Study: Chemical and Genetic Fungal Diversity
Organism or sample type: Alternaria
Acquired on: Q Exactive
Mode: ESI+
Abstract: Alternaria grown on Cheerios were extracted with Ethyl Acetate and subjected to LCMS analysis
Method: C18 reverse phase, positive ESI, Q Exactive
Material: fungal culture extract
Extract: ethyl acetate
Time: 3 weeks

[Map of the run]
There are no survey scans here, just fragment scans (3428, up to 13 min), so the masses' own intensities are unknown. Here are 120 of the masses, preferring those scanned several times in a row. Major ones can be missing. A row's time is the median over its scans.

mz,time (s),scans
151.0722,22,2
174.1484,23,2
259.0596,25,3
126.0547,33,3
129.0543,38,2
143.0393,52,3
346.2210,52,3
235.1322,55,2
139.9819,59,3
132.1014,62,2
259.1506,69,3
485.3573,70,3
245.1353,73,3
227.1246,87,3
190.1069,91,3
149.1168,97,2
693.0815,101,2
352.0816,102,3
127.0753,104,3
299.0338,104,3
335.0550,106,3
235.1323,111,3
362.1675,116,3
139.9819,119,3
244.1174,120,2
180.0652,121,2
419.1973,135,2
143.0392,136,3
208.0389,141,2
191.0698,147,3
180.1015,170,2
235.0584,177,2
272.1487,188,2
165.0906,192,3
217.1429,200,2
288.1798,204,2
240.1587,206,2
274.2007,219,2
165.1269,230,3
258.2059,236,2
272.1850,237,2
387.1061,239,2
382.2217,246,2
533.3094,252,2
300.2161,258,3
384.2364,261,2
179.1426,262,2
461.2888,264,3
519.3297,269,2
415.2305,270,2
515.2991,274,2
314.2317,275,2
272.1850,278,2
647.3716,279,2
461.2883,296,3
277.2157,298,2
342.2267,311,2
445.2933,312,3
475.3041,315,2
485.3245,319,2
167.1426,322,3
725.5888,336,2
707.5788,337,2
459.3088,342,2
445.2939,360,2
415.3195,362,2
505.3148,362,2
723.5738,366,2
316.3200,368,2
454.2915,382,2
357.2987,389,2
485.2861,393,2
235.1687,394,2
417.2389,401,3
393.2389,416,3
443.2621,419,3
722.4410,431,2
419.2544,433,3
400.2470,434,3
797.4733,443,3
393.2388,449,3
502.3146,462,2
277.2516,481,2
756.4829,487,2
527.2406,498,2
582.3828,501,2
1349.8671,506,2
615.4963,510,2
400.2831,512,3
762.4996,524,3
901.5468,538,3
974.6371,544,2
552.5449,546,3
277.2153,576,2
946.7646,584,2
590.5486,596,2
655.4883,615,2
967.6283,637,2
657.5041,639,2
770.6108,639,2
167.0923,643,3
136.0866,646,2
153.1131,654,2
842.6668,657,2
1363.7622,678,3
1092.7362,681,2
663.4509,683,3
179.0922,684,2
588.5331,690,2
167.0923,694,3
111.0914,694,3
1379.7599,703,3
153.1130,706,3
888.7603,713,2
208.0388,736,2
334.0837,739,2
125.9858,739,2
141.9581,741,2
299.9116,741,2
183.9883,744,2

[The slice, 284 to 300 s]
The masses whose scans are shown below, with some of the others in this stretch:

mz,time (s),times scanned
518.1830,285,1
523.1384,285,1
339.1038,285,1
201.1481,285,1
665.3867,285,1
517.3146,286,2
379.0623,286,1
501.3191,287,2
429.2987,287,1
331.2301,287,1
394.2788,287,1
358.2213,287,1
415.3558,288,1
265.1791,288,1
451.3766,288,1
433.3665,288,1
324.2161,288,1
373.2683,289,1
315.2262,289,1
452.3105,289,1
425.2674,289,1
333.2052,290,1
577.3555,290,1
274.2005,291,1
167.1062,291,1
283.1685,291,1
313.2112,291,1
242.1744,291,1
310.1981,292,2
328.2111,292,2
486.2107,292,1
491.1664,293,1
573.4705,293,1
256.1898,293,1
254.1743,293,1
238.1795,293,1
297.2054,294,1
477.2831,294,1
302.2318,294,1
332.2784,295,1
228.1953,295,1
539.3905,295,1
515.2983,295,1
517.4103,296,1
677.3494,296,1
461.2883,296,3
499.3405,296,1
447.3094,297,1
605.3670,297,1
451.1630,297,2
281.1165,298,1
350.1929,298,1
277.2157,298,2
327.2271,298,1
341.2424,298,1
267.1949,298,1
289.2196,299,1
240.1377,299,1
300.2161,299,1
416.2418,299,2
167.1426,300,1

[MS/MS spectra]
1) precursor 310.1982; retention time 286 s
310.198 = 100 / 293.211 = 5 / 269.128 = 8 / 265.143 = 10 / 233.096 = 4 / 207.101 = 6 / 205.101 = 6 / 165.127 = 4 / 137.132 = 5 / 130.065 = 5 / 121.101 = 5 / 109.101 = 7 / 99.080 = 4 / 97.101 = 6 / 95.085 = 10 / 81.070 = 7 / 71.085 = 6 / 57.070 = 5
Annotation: By mass alone: 137.132 C10H17+, 109.101 C8H13+, 99.080 C6H11O+, 97.101 C7H13+, 95.085 C7H11+, 81.070 C6H9+, 71.085 C5H11+, 57.070 C4H9+.

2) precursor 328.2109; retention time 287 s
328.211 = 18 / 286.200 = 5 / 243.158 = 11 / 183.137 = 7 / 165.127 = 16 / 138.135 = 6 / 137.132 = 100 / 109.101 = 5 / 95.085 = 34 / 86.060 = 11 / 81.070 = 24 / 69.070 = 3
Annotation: Composition C17H30NO5+; not identified further.
Peak assignments: 81.070 C6H9+; 86.060 C4H8NO+; 95.085 C7H11+; 109.101 C8H13+; 137.132 C10H17+; 165.127 C11H17O+; 183.137 C11H19O2+; 243.158 C13H23O4+ (C4H7NO lost); 286.200 C15H28NO4+ (C2H2O lost); 328.211 C17H30NO5+ precursor

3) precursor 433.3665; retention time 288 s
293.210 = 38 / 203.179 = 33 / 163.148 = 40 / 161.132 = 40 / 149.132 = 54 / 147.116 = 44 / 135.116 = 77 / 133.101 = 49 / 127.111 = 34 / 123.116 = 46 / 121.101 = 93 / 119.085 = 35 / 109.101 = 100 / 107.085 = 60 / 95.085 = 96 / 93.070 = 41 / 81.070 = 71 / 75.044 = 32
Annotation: Composition C28H49O3+; not identified further.
Peak assignments: 75.044 C3H7O2+; 81.070 C6H9+; 93.070 C7H9+; 95.085 C7H11+; 107.085 C8H11+; 109.101 C8H13+; 119.085 C9H11+; 127.111 C8H15O+; 133.101 C10H13+; 135.116 C10H15+; 147.116 C11H15+; 149.132 C11H17+; 161.132 C12H17+; 163.148 C12H19+; 203.179 C15H23+; 293.210 C18H29O3+

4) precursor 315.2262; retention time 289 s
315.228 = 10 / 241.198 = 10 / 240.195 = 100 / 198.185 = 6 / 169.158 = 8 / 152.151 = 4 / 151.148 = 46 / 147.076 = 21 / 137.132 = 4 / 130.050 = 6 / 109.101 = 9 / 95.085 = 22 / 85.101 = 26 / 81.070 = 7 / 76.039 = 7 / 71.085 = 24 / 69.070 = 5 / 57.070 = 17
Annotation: Likely formula C16H30N2O4 ([M+H]+, ion C16H31N2O4+).
Chance of each structure for C16H30N2O4 [M+H]+: 2-[[2-(dodecanoylamino)acetyl]amino]acetic acid, CCCCCCCCCCCC(=O)NCC(=O)NCC(=O)O, p=38%; not listed, p=62%
Peak assignments: 57.070 C4H9+; 69.070 C5H9+; 71.085 C5H11+; 76.039 C2H6NO2+; 81.070 C6H9+; 85.101 C6H13+; 95.085 C7H11+; 109.101 C8H13+; 130.050 C5H8NO3+; 137.132 C10H17+; 147.076 C5H11N2O3+; 151.148 C11H19+; 169.158 C11H21O+; 198.185 C12H24NO+; 240.195 C14H26NO2+ (C2H5NO2 lost); 315.228 C16H31N2O4+ precursor

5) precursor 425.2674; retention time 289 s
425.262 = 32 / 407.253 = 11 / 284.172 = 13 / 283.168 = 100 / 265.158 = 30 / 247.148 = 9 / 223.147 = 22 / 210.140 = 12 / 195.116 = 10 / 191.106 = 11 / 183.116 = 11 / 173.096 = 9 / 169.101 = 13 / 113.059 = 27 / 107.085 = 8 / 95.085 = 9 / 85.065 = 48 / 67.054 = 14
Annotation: Composition C27H37O4+; not identified further.
Peak assignments: 67.054 C5H7+; 85.065 C5H9O+; 95.085 C7H11+; 107.085 C8H11+; 113.059 C6H9O2+; 169.101 C13H13+; 173.096 C12H13O+; 183.116 C14H15+; 191.106 C12H15O2+; 195.116 C15H15+; 210.140 C16H18+•; 223.147 C17H19+; 247.148 C19H19+; 265.158 C19H21O+; 283.168 C19H23O2+

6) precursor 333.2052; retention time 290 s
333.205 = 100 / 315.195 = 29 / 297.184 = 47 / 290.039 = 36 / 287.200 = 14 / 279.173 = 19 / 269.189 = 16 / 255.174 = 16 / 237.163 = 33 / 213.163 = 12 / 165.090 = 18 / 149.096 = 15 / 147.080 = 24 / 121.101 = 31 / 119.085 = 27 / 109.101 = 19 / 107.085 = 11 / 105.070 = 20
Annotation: Composition C20H29O4+; not identified further.
Peak assignments: 105.070 C8H9+; 107.085 C8H11+; 109.101 C8H13+; 119.085 C9H11+; 147.080 C10H11O+; 149.096 C10H13O+; 165.090 C10H13O2+; 213.163 C16H21+; 237.163 C18H21+; 255.174 C18H23O+ (C2H6O3 lost); 269.189 C19H25O+ (CH2O2 + H2O lost); 279.173 C20H23O+ (3 H2O lost); 287.200 C19H27O2+ (CH2O2 lost); 297.184 C20H25O2+ (2 H2O lost); 315.195 C20H27O3+ (H2O lost); 333.205 C20H29O4+ precursor

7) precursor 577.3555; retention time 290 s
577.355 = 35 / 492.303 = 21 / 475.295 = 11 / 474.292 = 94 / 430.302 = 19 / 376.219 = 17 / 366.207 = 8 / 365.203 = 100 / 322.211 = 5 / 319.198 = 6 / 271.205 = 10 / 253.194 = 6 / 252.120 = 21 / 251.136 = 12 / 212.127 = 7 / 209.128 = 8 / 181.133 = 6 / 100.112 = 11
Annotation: Likely formula C28H50N4O7 ([M+Na]+, ion C28H50N4NaO7+).
Peak assignments: 100.112 C6H14N+; 181.133 C10H17N2O+; 209.128 C11H17N2O2+; 212.127 C11H18NO3+; 251.136 C11H20N2NaO3+; 252.120 C11H19NNaO4+; 253.194 C19H25+; 271.205 C19H27O+; 319.198 C16H28N2NaO3+; 322.211 C17H28N3O3+; 376.219 C18H31N3NaO4+; 430.302 C23H41N3NaO3+; 474.292 C24H41N3NaO5+; 492.303 C24H43N3NaO6+ (C4H7NO lost); 577.355 C28H50N4NaO7+ precursor

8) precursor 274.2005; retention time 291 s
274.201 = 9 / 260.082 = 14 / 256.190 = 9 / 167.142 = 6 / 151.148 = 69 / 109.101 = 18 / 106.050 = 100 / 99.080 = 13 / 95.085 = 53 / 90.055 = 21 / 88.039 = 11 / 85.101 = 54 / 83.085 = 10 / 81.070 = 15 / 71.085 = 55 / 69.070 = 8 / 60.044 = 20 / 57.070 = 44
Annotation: Likely formula C14H27NO4 ([M+H]+, ion C14H28NO4+). Likely class: Carboxylic acids and derivatives.
Peak assignments: 57.070 C4H9+; 60.044 C2H6NO+; 69.070 C5H9+; 71.085 C5H11+; 81.070 C6H9+; 83.085 C6H11+; 85.101 C6H13+; 88.039 C3H6NO2+; 90.055 C3H8NO2+; 95.085 C7H11+; 99.080 C6H11O+; 106.050 C3H8NO3+; 109.101 C8H13+; 151.148 C11H19+; 167.142 C11H19O+; 256.190 C14H26NO3+ (H2O lost); 274.201 C14H28NO4+ precursor

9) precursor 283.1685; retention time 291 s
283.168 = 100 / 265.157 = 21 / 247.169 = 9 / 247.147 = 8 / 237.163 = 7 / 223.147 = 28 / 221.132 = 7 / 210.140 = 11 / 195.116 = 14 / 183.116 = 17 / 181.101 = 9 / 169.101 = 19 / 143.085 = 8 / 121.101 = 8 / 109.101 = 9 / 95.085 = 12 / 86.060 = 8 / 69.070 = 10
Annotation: Composition C19H23O2+; not identified further.
Peak assignments: 69.070 C5H9+; 95.085 C7H11+; 109.101 C8H13+; 143.085 C11H11+; 169.101 C13H13+; 181.101 C14H13+; 183.116 C14H15+; 195.116 C15H15+ (C4H8O2 lost); 210.140 C16H18+•; 221.132 C17H17+ (C2H6O2 lost); 223.147 C17H19+ (C2H4O2 lost); 237.163 C18H21+ (CH2O2 lost); 247.147 C19H19+ (2 H2O lost); 265.157 C19H21O+ (H2O lost); 283.168 C19H23O2+ precursor

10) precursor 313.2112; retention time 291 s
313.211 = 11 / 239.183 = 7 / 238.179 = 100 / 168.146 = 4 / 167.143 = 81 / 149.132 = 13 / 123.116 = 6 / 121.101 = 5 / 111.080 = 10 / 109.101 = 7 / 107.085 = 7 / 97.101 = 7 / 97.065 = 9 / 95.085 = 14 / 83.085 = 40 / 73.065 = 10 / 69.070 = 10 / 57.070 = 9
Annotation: Composition C16H29N2O4+; not identified further. Likely class: Carboxylic acids and derivatives.
Peak assignments: 57.070 C4H9+; 69.070 C5H9+; 73.065 C4H9O+; 83.085 C6H11+; 95.085 C7H11+; 97.065 C6H9O+; 97.101 C7H13+; 107.085 C8H11+; 109.101 C8H13+; 111.080 C7H11O+; 149.132 C11H17+; 167.143 C11H19O+; 238.179 C14H24NO2+ (C2H5NO2 lost); 313.211 C16H29N2O4+ precursor

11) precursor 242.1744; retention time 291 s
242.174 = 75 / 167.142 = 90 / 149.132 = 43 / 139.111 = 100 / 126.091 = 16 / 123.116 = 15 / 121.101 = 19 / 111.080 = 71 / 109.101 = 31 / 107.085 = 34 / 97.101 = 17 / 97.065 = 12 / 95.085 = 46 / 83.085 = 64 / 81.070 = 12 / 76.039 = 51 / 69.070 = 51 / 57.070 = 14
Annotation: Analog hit: 3-hydroxydecanoyl glycine | CCCCCCCC(O)CC(=O)NCC(=O)O | [M+H-H2O]+ | delta +14.0157 | +CH2. That gives C13H24NO3+. The scaffold is a hypothesis.
Peak assignments: 57.070 C4H9+; 69.070 C5H9+; 76.039 C2H6NO2+; 81.070 C6H9+; 83.085 C6H11+; 95.085 C7H11+; 97.065 C6H9O+; 97.101 C7H13+; 107.085 C8H11+; 109.101 C8H13+; 111.080 C7H11O+; 126.091 C7H12NO+; 149.132 C11H17+ (C2H7NO3 lost); 167.142 C11H19O+ (C2H5NO2 lost); 242.174 C13H24NO3+ precursor

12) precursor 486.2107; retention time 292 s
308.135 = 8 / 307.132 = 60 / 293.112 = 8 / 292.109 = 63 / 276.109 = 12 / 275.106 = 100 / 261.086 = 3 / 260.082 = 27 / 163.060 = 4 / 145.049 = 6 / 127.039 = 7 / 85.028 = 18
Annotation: Likely formula C26H28O8 ([M+NH4]+, ion C26H32NO8+). Likely class: Benzene and substituted derivatives.
Chance of each structure for C26H28O8 [M+NH4]+: Cucurbitarin C, COc1cc(-c2ccccc2)c(OC2OC(CO)C(O)C(O)C2O)c(OC)c1-c1ccccc1, p=14%; not listed, p=86%
Peak assignments: 85.028 C4H5O2+; 127.039 C6H7O3+; 145.049 C6H9O4+; 260.082 C18H12O2+•; 275.106 C19H15O2+; 292.109 C19H16O3+•; 307.132 C20H19O3+

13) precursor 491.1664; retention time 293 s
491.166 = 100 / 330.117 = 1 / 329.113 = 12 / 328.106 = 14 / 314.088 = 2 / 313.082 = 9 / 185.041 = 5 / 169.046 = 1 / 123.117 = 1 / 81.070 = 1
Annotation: Comes out with scan 12, and together they fit one molecule, C26H28O8, as [M+NH4]+ there and [M+Na]+ here. So this ion is probably C26H28NaO8+.
Chance of each structure for C26H28O8 [M+Na]+: Cucurbitarin C, COc1cc(-c2ccccc2)c(OC2OC(CO)C(O)C(O)C2O)c(OC)c1-c1ccccc1, p=21%; not listed, p=79%
Peak assignments: 169.046 C6H10NaO4+; 185.041 C6H10NaO5+; 313.082 C19H14NaO3+; 328.106 C20H17NaO3+•; 329.113 C20H18NaO3+; 491.166 C26H28NaO8+ precursor

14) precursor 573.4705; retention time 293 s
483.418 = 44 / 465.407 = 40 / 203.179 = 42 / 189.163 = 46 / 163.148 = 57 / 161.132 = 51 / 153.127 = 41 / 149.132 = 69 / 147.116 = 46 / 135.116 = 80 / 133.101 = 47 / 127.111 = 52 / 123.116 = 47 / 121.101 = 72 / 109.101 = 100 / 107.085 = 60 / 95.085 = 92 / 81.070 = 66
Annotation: Tentative formulas, best first: C33H65O7+ 0.88. The first would be C33H64O7 as [M+H]+. Under C33H65O7+: assigned ions: 483.418 C33H55O2+, 203.179 C15H23+, 189.163 C14H21+, 163.148 C12H19+, 161.132 C12H17+, 153.127 C10H17O+, 149.132 C11H17+, 147.116 C11H15+, 135.116 C10H15+, 133.101 C10H13+, 127.111 C8H15O+, 109.101 C8H13+, 107.085 C8H11+, 95.085 C7H11+, 81.070 C6H9+.

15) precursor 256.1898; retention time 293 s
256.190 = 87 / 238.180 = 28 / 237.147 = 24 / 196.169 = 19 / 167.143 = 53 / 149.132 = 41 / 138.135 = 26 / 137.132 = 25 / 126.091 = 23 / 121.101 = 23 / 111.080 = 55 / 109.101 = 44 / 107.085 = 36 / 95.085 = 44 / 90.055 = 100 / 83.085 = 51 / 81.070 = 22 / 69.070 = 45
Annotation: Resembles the [M+H]+ spectrum of FA 11:1 amide of glycine (m/z 242.1751); the precursor differs by +CH2. That gives C14H25NO3 ([M+H]+). The scaffold is a hypothesis.
Peak assignments: 69.070 C5H9+; 81.070 C6H9+; 83.085 C6H11+; 90.055 C3H8NO2+; 95.085 C7H11+; 107.085 C8H11+; 109.101 C8H13+; 111.080 C7H11O+; 126.091 C7H12NO+; 137.132 C10H17+; 149.132 C11H17+; 167.143 C11H19O+ (C3H7NO2 lost); 196.169 C12H22NO+ (C2H4O2 lost); 256.190 C14H26NO3+ precursor

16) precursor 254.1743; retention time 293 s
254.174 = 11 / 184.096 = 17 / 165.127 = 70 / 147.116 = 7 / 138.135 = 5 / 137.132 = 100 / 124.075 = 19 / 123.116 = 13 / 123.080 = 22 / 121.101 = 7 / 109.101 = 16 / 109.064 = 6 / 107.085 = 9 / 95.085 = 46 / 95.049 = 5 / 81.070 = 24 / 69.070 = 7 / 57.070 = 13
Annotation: Composition C14H24NO3+; not identified further.
Peak assignments: 57.070 C4H9+; 69.070 C5H9+; 81.070 C6H9+; 95.049 C6H7O+; 95.085 C7H11+; 107.085 C8H11+; 109.064 C7H9O+; 109.101 C8H13+; 123.080 C8H11O+; 124.075 C7H10NO+; 137.132 C10H17+; 147.116 C11H15+; 165.127 C11H17O+ (C3H7NO2 lost); 184.096 C9H14NO3+ (C5H10 lost); 254.174 C14H24NO3+ precursor

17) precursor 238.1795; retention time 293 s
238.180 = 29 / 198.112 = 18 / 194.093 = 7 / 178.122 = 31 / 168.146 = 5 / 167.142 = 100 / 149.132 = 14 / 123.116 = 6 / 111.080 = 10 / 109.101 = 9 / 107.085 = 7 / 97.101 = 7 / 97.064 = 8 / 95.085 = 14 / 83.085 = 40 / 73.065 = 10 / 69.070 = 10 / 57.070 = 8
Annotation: Composition C14H24NO2+; not identified further.
Peak assignments: 57.070 C4H9+; 69.070 C5H9+; 73.065 C4H9O+; 83.085 C6H11+; 95.085 C7H11+; 97.064 C6H9O+; 97.101 C7H13+; 107.085 C8H11+; 109.101 C8H13+; 111.080 C7H11O+; 149.132 C11H17+ (C3H7NO2 lost); 167.142 C11H19O+ (C3H5NO lost); 178.122 C11H16NO+ (C3H8O lost); 238.180 C14H24NO2+ precursor

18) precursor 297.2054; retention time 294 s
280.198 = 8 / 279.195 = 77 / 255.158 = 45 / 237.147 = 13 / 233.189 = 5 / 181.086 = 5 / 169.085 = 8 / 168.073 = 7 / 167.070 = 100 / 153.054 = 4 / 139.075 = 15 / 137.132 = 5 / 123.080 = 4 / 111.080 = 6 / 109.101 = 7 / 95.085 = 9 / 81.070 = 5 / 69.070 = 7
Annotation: Composition C17H29O4+; not identified further.
Peak assignments: 69.070 C5H9+; 81.070 C6H9+; 95.085 C7H11+; 109.101 C8H13+; 111.080 C7H11O+; 123.080 C8H11O+; 137.132 C10H17+; 139.075 C8H11O2+; 153.054 C8H9O3+; 167.070 C9H11O3+; 169.085 C9H13O3+; 181.086 C10H13O3+; 233.189 C16H25O+ (CH2O2 + H2O lost); 237.147 C14H21O3+ (C3H8O lost); 255.158 C14H23O4+ (C3H6 lost); 279.195 C17H27O3+ (H2O lost)

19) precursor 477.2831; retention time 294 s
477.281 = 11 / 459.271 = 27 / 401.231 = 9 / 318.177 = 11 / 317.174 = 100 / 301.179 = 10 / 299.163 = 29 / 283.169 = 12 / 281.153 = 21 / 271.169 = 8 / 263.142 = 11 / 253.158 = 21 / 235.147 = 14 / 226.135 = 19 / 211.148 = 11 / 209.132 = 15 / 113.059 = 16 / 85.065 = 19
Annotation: Composition C27H41O7+; not identified further.
Peak assignments: 85.065 C5H9O+; 113.059 C6H9O2+; 209.132 C16H17+; 211.148 C16H19+; 226.135 C16H18O+•; 235.147 C18H19+; 253.158 C18H21O+; 271.169 C18H23O2+; 283.169 C19H23O2+; 299.163 C19H23O3+; 301.179 C19H25O3+; 317.174 C19H25O4+; 401.231 C24H33O5+ (C3H8O2 lost); 459.271 C27H39O6+ (H2O lost); 477.281 C27H41O7+ precursor

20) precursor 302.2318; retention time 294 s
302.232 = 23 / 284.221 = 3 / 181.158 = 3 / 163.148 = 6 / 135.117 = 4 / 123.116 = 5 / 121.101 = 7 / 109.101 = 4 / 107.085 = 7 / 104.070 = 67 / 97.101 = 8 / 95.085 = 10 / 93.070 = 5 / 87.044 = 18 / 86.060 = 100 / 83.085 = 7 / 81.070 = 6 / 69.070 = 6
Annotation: Likely formula C16H31NO4 ([M+H]+, ion C16H32NO4+).
Peak assignments: 69.070 C5H9+; 81.070 C6H9+; 83.085 C6H11+; 86.060 C4H8NO+; 87.044 C4H7O2+; 93.070 C7H9+; 95.085 C7H11+; 97.101 C7H13+; 104.070 C4H10NO2+; 107.085 C8H11+; 109.101 C8H13+; 163.148 C12H19+; 302.232 C16H32NO4+ precursor

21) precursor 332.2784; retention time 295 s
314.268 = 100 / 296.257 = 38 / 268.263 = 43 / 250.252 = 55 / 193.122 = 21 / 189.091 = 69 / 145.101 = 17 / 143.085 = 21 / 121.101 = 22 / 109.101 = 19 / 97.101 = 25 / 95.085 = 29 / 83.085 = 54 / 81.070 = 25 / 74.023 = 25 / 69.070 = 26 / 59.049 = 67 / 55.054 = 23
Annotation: Tentative composition C18H38NO4+.
Peak assignments: 55.054 C4H7+; 59.049 C3H7O+; 69.070 C5H9+; 74.023 C2H4NO2+; 81.070 C6H9+; 83.085 C6H11+; 95.085 C7H11+; 97.101 C7H13+; 109.101 C8H13+; 143.085 C11H11+; 145.101 C11H13+; 250.252 C17H32N+; 268.263 C17H34NO+ (CH2O2 + H2O lost); 296.257 C18H34NO2+ (2 H2O lost); 314.268 C18H36NO3+ (H2O lost)

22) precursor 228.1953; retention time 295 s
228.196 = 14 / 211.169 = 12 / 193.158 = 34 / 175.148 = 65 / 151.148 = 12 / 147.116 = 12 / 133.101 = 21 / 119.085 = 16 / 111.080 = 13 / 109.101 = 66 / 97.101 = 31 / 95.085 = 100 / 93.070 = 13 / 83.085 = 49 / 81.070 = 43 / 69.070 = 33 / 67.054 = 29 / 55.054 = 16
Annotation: Composition C13H26NO2+; not identified further.
Peak assignments: 55.054 C4H7+; 67.054 C5H7+; 69.070 C5H9+; 81.070 C6H9+; 83.085 C6H11+; 93.070 C7H9+; 95.085 C7H11+; 97.101 C7H13+; 109.101 C8H13+; 111.080 C7H11O+; 119.085 C9H11+; 133.101 C10H13+; 147.116 C11H15+; 151.148 C11H19+ (C2H7NO2 lost); 175.148 C13H19+ (2 H2O + NH3 lost); 193.158 C13H21O+ (H2O + NH3 lost); 211.169 C13H23O2+ (NH3 lost); 228.196 C13H26NO2+ precursor

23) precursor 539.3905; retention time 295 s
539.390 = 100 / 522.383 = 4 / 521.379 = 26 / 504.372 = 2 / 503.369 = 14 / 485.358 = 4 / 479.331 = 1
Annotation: Mass differences fit H2O to 521.379, 2 H2O to 503.369, 3 H2O to 485.358. Tentative formulas, best first: C29H56NaO7+ 0.83. The first would be C29H56O7 as [M+Na]+.

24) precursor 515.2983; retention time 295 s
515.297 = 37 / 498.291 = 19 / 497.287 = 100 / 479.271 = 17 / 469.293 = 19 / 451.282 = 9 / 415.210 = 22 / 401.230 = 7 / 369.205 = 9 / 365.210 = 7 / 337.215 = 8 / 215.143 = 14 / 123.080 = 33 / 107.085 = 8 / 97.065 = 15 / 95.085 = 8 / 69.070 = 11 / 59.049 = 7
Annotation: Composition C30H43O7+; not identified further.
Peak assignments: 59.049 C3H7O+; 69.070 C5H9+; 95.085 C7H11+; 97.065 C6H9O+; 107.085 C8H11+; 123.080 C8H11O+; 215.143 C15H19O+; 337.215 C23H29O2+; 365.210 C24H29O3+; 369.205 C23H29O4+; 401.230 C24H33O5+; 415.210 C24H31O6+; 451.282 C29H39O4+ (CH2O2 + H2O lost); 469.293 C29H41O5+ (CH2O2 lost); 497.287 C30H41O6+ (H2O lost); 515.297 C30H43O7+ precursor

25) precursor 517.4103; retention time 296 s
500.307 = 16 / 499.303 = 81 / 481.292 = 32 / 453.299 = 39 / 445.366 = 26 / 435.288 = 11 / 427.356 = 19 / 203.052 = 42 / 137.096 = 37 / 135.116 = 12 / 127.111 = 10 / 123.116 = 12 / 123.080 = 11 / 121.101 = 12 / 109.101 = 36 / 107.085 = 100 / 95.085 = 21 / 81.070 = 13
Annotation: By mass alone: 137.096 C9H13O+, 135.116 C10H15+, 127.111 C8H15O+, 123.080 C8H11O+, 109.101 C8H13+, 107.085 C8H11+, 95.085 C7H11+, 81.070 C6H9+.

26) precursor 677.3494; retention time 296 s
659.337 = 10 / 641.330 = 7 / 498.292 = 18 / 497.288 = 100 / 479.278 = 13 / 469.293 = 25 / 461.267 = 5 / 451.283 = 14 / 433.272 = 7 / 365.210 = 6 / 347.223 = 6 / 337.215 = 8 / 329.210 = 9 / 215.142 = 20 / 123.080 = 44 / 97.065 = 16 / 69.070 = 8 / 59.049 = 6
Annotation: Mass differences fit C6H12O6 to 497.288. By mass alone: 123.080 C8H11O+, 97.065 C6H9O+, 69.070 C5H9+, 59.049 C3H7O+.

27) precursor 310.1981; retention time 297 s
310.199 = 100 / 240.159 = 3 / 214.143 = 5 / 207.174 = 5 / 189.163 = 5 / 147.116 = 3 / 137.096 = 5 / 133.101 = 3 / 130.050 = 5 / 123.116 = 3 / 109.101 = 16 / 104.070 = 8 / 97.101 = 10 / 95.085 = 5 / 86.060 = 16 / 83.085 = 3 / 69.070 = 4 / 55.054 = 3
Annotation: Likely formula C15H29NO4 ([M+Na]+, ion C15H29NNaO4+). Another ion of the same compound would help confirm this.
Peak assignments: 55.054 C4H7+; 69.070 C5H9+; 83.085 C6H11+; 86.060 C4H8NO+; 95.085 C7H11+; 97.101 C7H13+; 104.070 C4H10NO2+; 109.101 C8H13+; 130.050 C5H8NO3+; 133.101 C10H13+; 137.096 C9H13O+; 147.116 C11H15+; 189.163 C14H21+; 207.174 C14H23O+; 214.143 C11H20NO3+ (C4H9NaO lost); 240.159 C13H22NO3+; 310.199 C15H29NNaO4+ precursor

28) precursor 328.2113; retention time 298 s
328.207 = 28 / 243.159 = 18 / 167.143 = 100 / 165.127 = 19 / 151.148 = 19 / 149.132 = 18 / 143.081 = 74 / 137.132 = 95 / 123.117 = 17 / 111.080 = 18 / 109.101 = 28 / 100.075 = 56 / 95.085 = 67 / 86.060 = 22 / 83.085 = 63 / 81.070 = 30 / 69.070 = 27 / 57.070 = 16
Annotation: Composition C17H30NO5+; not identified further.
Peak assignments: 57.070 C4H9+; 69.070 C5H9+; 81.070 C6H9+; 83.085 C6H11+; 86.060 C4H8NO+; 95.085 C7H11+; 100.075 C5H10NO+; 109.101 C8H13+; 111.080 C7H11O+; 137.132 C10H17+; 149.132 C11H17+; 151.148 C11H19+; 165.127 C11H17O+; 167.143 C11H19O+; 243.159 C13H23O4+ (C4H7NO lost); 328.207 C17H30NO5+ precursor

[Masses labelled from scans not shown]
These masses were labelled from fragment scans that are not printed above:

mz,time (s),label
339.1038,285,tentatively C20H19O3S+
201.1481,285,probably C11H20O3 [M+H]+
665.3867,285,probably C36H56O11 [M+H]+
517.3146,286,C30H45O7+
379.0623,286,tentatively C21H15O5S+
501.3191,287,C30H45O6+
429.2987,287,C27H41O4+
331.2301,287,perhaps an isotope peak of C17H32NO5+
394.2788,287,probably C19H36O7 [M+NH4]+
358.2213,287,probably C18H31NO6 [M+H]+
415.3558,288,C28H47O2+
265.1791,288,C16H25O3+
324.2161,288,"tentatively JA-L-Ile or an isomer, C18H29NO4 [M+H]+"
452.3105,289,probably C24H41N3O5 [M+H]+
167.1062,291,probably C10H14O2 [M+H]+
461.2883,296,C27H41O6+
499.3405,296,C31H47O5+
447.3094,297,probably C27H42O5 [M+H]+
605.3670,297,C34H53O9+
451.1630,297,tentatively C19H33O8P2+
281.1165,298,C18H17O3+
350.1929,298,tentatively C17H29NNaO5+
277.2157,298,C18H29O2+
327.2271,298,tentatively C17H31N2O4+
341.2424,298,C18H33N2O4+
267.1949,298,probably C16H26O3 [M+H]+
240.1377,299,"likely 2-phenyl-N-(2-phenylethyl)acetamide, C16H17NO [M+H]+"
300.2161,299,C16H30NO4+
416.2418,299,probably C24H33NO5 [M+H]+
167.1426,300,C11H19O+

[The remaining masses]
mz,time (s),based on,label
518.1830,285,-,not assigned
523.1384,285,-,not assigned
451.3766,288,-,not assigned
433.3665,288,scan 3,C28H49O3+
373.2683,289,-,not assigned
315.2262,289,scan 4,probably C16H30N2O4 [M+H]+
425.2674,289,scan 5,C27H37O4+
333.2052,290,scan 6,C20H29O4+
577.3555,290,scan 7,probably C28H50N4O7 [M+Na]+
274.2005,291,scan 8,probably C14H27NO4 [M+H]+
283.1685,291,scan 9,C19H23O2+
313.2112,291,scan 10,C16H29N2O4+
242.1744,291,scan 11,C13H24NO3+
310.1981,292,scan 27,probably C15H29NO4 [M+Na]+
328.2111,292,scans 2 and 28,C17H30NO5+
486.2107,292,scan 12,probably C26H28O8 [M+NH4]+
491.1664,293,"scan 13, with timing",probably [M+Na]+ of the molecule that gives 486.2107 (C26H28O8)
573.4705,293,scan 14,not assigned
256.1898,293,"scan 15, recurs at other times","probably C14H25NO3 [M+H]+ (perhaps background, or a peak's tail)"
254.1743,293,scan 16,C14H24NO3+
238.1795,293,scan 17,C14H24NO2+
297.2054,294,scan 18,C17H29O4+
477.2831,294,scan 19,C27H41O7+
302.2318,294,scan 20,probably C16H31NO4 [M+H]+
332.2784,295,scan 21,tentatively C18H38NO4+
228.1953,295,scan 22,C13H26NO2+
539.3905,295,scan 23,not assigned
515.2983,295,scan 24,C30H43O7+
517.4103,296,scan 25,not assigned
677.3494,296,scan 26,not assigned
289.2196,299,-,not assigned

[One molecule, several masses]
- At 292 s, 2 masses probably come from one molecule, C26H28O8: 486.2107 [M+NH4]+ and 491.1664 [M+Na]+.